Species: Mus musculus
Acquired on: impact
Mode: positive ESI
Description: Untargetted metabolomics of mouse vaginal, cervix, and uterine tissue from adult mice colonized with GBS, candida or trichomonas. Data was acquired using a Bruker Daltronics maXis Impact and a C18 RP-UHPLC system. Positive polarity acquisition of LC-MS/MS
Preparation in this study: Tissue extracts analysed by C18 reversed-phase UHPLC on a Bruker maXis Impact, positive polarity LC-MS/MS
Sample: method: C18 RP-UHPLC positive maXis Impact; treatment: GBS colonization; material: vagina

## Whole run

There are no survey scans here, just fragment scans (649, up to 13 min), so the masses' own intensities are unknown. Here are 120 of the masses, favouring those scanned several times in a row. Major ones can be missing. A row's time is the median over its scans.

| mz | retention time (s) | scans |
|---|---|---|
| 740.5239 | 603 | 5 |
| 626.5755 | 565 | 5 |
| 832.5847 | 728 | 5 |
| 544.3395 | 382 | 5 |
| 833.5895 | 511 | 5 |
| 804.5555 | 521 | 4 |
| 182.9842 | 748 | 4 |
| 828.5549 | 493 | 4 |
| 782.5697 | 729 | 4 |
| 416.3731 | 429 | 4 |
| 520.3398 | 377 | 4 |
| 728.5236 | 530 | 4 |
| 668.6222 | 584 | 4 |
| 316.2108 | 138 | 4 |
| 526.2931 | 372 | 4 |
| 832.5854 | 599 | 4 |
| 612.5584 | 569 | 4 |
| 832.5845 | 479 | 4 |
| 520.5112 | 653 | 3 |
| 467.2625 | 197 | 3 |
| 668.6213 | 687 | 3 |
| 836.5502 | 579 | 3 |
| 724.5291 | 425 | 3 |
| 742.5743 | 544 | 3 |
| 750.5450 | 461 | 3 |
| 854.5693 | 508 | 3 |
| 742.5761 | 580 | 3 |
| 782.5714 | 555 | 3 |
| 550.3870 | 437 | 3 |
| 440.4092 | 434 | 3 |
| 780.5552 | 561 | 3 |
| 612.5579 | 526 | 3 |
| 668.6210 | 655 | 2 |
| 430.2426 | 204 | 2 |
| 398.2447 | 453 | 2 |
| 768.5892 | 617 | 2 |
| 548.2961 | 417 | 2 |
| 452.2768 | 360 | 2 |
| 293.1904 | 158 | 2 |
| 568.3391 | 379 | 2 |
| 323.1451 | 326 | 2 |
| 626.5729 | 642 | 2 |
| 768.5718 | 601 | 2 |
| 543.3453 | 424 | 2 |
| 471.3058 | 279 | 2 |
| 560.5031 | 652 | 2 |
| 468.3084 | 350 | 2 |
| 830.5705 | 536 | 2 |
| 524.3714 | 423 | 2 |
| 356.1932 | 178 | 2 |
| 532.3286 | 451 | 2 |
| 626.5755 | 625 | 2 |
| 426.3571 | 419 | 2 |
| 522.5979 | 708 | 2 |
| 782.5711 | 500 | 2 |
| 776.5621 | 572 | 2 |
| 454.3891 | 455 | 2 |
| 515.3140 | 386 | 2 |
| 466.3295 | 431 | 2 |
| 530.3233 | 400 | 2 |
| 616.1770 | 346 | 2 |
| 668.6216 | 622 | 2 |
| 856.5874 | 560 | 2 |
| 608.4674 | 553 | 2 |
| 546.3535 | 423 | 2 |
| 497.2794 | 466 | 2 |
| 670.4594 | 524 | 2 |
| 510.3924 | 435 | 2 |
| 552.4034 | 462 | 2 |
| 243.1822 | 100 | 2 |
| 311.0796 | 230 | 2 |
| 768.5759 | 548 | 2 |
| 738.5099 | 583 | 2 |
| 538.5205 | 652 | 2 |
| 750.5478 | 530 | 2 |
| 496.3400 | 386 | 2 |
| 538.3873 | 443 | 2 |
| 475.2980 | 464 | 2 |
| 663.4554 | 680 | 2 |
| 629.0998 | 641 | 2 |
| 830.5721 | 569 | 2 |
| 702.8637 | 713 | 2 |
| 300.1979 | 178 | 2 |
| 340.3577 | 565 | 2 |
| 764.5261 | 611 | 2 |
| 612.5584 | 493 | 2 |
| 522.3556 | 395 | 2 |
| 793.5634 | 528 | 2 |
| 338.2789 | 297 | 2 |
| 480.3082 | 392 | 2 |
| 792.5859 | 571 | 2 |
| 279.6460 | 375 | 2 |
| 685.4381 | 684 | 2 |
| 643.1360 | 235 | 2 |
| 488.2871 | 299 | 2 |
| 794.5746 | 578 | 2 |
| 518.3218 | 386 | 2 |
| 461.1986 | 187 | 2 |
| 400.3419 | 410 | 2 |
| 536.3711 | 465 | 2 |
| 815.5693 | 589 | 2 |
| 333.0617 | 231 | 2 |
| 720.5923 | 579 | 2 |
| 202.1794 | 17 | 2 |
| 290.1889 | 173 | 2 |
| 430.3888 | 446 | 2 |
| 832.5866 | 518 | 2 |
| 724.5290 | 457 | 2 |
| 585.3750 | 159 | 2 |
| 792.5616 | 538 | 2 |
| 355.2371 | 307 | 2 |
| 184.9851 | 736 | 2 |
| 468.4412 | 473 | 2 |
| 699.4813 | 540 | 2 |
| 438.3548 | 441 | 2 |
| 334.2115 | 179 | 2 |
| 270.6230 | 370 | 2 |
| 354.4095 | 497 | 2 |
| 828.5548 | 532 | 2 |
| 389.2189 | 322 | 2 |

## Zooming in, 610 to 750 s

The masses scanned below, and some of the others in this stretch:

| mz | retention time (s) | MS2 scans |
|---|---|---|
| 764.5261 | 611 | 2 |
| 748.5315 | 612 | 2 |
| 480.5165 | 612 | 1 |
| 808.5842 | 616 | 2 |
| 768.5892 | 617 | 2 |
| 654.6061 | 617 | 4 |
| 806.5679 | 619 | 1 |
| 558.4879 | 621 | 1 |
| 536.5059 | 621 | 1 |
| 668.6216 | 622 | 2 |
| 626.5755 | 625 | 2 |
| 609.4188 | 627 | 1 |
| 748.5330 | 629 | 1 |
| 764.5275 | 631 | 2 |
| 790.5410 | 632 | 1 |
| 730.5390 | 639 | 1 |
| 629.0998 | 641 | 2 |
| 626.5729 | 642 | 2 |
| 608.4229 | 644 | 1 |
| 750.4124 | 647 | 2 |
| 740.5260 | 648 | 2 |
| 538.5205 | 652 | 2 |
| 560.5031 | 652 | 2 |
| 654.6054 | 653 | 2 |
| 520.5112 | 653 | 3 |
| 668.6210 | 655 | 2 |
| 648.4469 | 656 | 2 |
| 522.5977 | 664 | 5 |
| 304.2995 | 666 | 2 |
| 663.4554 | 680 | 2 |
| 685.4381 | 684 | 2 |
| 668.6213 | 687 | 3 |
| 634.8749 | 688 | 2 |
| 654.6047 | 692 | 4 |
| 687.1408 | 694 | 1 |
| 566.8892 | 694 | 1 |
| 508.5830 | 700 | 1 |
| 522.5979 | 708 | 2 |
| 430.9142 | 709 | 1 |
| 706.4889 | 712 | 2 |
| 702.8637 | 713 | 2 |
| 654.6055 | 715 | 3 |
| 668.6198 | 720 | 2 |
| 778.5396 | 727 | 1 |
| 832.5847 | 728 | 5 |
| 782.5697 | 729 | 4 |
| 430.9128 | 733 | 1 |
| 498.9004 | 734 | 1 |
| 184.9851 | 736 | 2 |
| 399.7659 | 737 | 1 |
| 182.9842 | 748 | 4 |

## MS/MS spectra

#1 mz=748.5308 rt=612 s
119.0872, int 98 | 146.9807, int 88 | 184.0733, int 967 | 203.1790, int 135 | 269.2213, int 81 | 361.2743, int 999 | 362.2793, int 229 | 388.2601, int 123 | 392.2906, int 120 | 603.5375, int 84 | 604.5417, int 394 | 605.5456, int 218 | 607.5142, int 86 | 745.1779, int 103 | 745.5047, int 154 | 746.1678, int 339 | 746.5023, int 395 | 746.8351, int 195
Ion formula C43H75NO7P+; adduct and structure open. Confidence 0.98.

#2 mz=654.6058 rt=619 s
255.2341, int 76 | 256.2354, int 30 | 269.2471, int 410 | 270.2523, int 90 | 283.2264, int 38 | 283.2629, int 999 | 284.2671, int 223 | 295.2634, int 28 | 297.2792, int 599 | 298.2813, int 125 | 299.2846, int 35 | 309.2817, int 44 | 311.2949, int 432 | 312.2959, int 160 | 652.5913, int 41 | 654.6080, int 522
Candidate ion formulas, none certain: C40H80NO5+ 0.38.

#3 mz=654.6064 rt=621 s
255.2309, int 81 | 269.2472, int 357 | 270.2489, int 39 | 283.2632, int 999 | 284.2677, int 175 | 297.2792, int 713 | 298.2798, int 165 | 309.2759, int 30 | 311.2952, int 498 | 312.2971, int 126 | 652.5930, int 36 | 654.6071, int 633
Tentative composition C40H80NO5+.

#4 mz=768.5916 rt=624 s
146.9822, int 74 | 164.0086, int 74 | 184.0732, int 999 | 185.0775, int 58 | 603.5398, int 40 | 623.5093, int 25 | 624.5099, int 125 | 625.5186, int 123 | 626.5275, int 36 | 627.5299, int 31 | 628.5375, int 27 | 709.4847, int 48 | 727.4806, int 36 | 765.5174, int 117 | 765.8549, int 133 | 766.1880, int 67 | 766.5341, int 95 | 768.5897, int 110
Ion formula C44H83NO7P+; adduct and structure open. Confidence 0.98.

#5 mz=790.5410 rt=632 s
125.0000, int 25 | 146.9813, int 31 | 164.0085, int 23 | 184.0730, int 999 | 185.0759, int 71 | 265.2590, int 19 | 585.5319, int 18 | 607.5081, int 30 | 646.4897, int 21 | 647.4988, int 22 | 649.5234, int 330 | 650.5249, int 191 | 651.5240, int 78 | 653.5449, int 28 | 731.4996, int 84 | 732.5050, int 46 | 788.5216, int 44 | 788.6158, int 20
Ion formula C45H77NO8P+; adduct and structure open. Confidence 1.00.

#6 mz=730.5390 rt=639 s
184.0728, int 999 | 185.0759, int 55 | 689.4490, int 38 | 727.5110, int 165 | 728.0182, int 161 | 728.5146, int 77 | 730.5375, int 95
phosphatidylcholine; PC 32:2; C40H76NO8P; [M+H]+. Sum composition; the individual chains are not resolved.

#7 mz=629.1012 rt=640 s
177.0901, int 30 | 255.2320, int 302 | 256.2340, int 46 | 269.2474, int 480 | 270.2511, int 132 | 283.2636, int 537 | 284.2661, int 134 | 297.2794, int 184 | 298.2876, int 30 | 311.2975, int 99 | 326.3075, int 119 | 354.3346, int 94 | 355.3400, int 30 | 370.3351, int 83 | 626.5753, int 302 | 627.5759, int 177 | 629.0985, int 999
Reads as inorganic or metal-containing ion. A better scan would help confirm this. Confidence 0.78.

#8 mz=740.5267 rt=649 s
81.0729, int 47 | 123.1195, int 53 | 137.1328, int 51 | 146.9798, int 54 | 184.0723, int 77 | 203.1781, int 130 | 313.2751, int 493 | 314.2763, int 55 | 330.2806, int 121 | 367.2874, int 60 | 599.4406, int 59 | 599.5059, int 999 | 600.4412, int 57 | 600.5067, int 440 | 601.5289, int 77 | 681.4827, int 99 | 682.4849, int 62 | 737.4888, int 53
Ion formula C41H75NO8P+; adduct and structure open. Confidence 1.00. Likely class: Glycerophospholipids.

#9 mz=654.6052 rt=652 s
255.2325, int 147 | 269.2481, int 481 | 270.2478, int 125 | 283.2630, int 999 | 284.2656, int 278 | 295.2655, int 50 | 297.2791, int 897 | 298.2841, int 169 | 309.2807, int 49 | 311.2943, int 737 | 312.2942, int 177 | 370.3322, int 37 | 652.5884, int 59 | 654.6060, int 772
Tentative composition C40H80NO5+.

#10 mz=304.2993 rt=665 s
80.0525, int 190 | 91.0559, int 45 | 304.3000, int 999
Tentative composition C21H38N+. A better scan would help confirm this.

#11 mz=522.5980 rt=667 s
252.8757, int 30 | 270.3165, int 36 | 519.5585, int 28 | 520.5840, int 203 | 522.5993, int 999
Ion formula C36H76N+; adduct and structure open. A better scan would help confirm this.

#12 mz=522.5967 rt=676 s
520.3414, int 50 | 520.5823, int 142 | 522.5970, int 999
Tentative composition C36H76N+.

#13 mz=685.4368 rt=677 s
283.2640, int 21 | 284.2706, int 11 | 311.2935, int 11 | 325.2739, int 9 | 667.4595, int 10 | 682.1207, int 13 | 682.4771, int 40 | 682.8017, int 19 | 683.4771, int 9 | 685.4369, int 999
Ion formula C42H63NaO4P+; adduct and structure open. This ion alone may not settle the call.

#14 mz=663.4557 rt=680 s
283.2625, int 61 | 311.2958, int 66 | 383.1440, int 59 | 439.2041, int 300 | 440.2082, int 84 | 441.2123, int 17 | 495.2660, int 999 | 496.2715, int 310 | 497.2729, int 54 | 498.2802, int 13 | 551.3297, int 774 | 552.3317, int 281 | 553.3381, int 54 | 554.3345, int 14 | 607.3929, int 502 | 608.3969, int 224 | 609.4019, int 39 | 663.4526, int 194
Tris(2,4-di-tert-butylphenyl)phosphate, C42H63O4P, [M+H]+, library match (level 2). SMILES CC(C)(C)c1cc(C(C)(C)C)ccc1OP(=O)(Oc1ccc(C(C)(C)C)cc1C(C)(C)C)Oc1ccc(C(C)(C)C)cc1C(C)(C)C Isomers are not excluded.

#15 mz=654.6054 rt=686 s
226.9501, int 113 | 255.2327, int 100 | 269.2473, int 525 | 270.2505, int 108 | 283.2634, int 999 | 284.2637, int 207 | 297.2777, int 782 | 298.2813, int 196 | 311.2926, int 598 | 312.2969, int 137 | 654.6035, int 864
Tentative composition C40H80NO5+.

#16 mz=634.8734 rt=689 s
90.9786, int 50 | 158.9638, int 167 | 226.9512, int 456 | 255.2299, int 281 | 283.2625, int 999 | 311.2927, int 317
Reads as salt cluster ion. Confidence 0.80.

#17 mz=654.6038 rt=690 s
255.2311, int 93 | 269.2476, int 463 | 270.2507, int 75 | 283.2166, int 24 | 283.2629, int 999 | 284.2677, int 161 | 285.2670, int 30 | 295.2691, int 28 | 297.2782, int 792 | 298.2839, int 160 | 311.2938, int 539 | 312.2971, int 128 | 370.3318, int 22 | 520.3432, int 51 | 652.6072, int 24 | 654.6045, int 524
Tentative composition C40H80NO5+.

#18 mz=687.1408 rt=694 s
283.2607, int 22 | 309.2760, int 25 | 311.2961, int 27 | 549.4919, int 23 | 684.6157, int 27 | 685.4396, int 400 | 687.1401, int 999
Reads as inorganic or metal-containing ion. A better scan would help confirm this. Confidence 0.77.

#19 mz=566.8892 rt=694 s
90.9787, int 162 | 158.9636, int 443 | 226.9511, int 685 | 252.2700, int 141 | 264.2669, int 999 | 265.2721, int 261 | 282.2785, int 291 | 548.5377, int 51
Reads as salt cluster ion. A better scan would help confirm this. Confidence 0.72.

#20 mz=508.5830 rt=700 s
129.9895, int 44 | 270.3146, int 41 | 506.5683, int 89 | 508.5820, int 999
Reads as inorganic or metal-containing ion. A better scan would help confirm this. Confidence 0.78.

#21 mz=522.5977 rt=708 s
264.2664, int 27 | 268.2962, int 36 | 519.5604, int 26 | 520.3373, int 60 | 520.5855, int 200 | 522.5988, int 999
Tentative composition C36H76N+.

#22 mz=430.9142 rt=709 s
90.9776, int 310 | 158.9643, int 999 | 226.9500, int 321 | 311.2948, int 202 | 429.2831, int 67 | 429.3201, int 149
Reads as salt cluster ion. Confidence 0.84.

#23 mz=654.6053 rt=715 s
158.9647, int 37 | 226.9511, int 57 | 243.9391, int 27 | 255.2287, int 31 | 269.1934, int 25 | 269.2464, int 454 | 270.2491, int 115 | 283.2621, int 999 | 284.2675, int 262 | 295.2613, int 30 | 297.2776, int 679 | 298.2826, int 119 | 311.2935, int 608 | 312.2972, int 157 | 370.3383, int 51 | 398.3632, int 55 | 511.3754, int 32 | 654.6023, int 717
Tentative composition C40H80NO5+.

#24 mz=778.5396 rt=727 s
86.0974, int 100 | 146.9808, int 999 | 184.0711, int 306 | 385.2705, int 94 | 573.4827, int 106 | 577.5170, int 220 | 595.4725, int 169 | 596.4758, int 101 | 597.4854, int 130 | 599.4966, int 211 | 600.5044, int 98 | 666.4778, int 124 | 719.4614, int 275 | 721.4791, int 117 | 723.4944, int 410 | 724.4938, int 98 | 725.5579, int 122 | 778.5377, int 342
Tentative composition C42H78NNaO8P+. A better scan would help confirm this. Confidence 0.73.

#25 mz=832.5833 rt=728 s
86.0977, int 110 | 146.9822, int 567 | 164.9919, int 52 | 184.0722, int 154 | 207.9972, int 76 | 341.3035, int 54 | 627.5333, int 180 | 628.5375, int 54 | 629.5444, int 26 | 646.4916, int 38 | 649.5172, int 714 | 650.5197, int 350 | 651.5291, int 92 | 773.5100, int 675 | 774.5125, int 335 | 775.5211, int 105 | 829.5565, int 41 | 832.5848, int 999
Precursor loses C3H9N to 773.5100. Tentative composition C46H84NNaO8P+. Confidence 0.61.

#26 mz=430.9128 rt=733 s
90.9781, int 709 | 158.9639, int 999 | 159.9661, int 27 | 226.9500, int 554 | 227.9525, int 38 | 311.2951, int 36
Reads as salt cluster ion. Confidence 0.80.

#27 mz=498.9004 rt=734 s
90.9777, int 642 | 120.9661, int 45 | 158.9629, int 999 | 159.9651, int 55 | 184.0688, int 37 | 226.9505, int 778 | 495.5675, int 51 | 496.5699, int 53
Reads as salt cluster ion. Confidence 0.96.

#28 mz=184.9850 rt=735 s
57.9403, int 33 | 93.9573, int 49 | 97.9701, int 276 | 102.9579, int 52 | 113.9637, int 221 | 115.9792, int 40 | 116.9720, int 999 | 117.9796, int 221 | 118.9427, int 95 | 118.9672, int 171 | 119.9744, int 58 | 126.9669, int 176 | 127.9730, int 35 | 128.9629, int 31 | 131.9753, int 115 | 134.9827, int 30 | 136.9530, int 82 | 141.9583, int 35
Reads as inorganic or metal-containing ion. Confidence 0.80.

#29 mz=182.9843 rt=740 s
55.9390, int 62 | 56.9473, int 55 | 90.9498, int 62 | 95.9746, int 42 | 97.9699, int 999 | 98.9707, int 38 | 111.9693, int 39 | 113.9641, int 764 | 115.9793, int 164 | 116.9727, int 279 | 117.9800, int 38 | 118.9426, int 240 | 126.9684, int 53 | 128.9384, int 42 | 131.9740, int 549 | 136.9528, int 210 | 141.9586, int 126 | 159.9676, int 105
Reads as inorganic or metal-containing ion. Confidence 0.80.

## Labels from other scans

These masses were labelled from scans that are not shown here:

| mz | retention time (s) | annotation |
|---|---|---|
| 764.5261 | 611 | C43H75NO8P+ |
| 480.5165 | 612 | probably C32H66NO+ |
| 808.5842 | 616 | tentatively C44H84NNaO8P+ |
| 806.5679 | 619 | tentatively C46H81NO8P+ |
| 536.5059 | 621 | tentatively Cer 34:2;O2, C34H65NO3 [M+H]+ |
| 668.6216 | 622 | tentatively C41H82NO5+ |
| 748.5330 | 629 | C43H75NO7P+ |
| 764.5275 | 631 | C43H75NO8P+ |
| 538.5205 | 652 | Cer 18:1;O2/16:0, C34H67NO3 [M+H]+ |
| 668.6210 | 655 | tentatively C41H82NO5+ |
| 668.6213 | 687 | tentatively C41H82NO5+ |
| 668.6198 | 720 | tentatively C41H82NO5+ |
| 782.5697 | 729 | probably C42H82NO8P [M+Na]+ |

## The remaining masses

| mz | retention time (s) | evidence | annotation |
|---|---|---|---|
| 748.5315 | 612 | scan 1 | C43H75NO7P+ |
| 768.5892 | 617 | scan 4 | C44H83NO7P+ |
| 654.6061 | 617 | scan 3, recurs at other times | tentatively C40H80NO5+ (perhaps background, or a peak's tail) |
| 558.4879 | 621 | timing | probably [M+Na]+ of the molecule that gives 536.5059 (tentatively Cer 34:2;O2) |
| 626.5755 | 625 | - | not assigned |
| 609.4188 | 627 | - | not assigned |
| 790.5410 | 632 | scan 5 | C45H77NO8P+ |
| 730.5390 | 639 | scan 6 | PC 32:2, C40H76NO8P [M+H]+ |
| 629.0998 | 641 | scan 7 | probably an inorganic or metal-containing ion |
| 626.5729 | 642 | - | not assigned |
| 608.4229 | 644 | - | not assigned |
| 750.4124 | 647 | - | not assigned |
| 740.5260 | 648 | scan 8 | C41H75NO8P+ |
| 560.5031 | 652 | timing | probably [M+Na]+ of the molecule that gives 538.5205 (Cer 18:1;O2/16:0) |
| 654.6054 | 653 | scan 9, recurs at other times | tentatively C40H80NO5+ (perhaps background, or a peak's tail) |
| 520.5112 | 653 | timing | probably [M+H-H2O]+ of the molecule that gives 538.5205 (Cer 18:1;O2/16:0) |
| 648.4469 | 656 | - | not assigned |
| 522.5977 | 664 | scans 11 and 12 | probably C36H76N+ |
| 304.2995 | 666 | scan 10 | tentatively C21H38N+ |
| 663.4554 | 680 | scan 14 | putatively Tris(2,4-di-tert-butylphenyl)phosphate, C42H63O4P [M+H]+, usually a lab contaminant |
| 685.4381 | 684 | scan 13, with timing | probably [M+Na]+ of the molecule that gives 663.4554 (putatively Tris(2,4-di-tert-butylphenyl)phosphate), usually a lab contaminant |
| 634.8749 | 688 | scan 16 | probably a salt cluster ion |
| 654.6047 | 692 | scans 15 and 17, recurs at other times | tentatively C40H80NO5+ (perhaps background, or a peak's tail) |
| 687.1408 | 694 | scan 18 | probably an inorganic or metal-containing ion |
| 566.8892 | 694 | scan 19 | probably a salt cluster ion |
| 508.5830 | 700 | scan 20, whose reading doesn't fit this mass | not assigned |
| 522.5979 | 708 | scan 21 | tentatively C36H76N+ |
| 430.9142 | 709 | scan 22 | probably a salt cluster ion |
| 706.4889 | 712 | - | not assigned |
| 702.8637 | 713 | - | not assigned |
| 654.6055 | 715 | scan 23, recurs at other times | tentatively C40H80NO5+ (perhaps background, or a peak's tail) |
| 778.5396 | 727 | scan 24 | tentatively C42H78NNaO8P+ |
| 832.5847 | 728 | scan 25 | tentatively C46H84NNaO8P+ |
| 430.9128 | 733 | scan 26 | probably a salt cluster ion |
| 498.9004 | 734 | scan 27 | probably a salt cluster ion |
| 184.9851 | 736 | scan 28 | probably an inorganic or metal-containing ion |
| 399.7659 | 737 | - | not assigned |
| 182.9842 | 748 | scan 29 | probably an inorganic or metal-containing ion |

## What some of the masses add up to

- At 621 s, 2 masses probably come from one molecule, tentatively Cer 34:2;O2 (C34H65NO3): 536.5059 [M+H]+ and 558.4879 [M+Na]+.
- At 652 s, 3 masses probably come from one molecule, Cer 18:1;O2/16:0 (C34H67NO3): 538.5205 [M+H]+, 560.5031 [M+Na]+ and 520.5112 [M+H-H2O]+.
- At 680 s, 2 masses probably come from one molecule, putatively Tris(2,4-di-tert-butylphenyl)phosphate (C42H63O4P), usually a lab contaminant: 663.4554 [M+H]+ and 685.4381 [M+Na]+.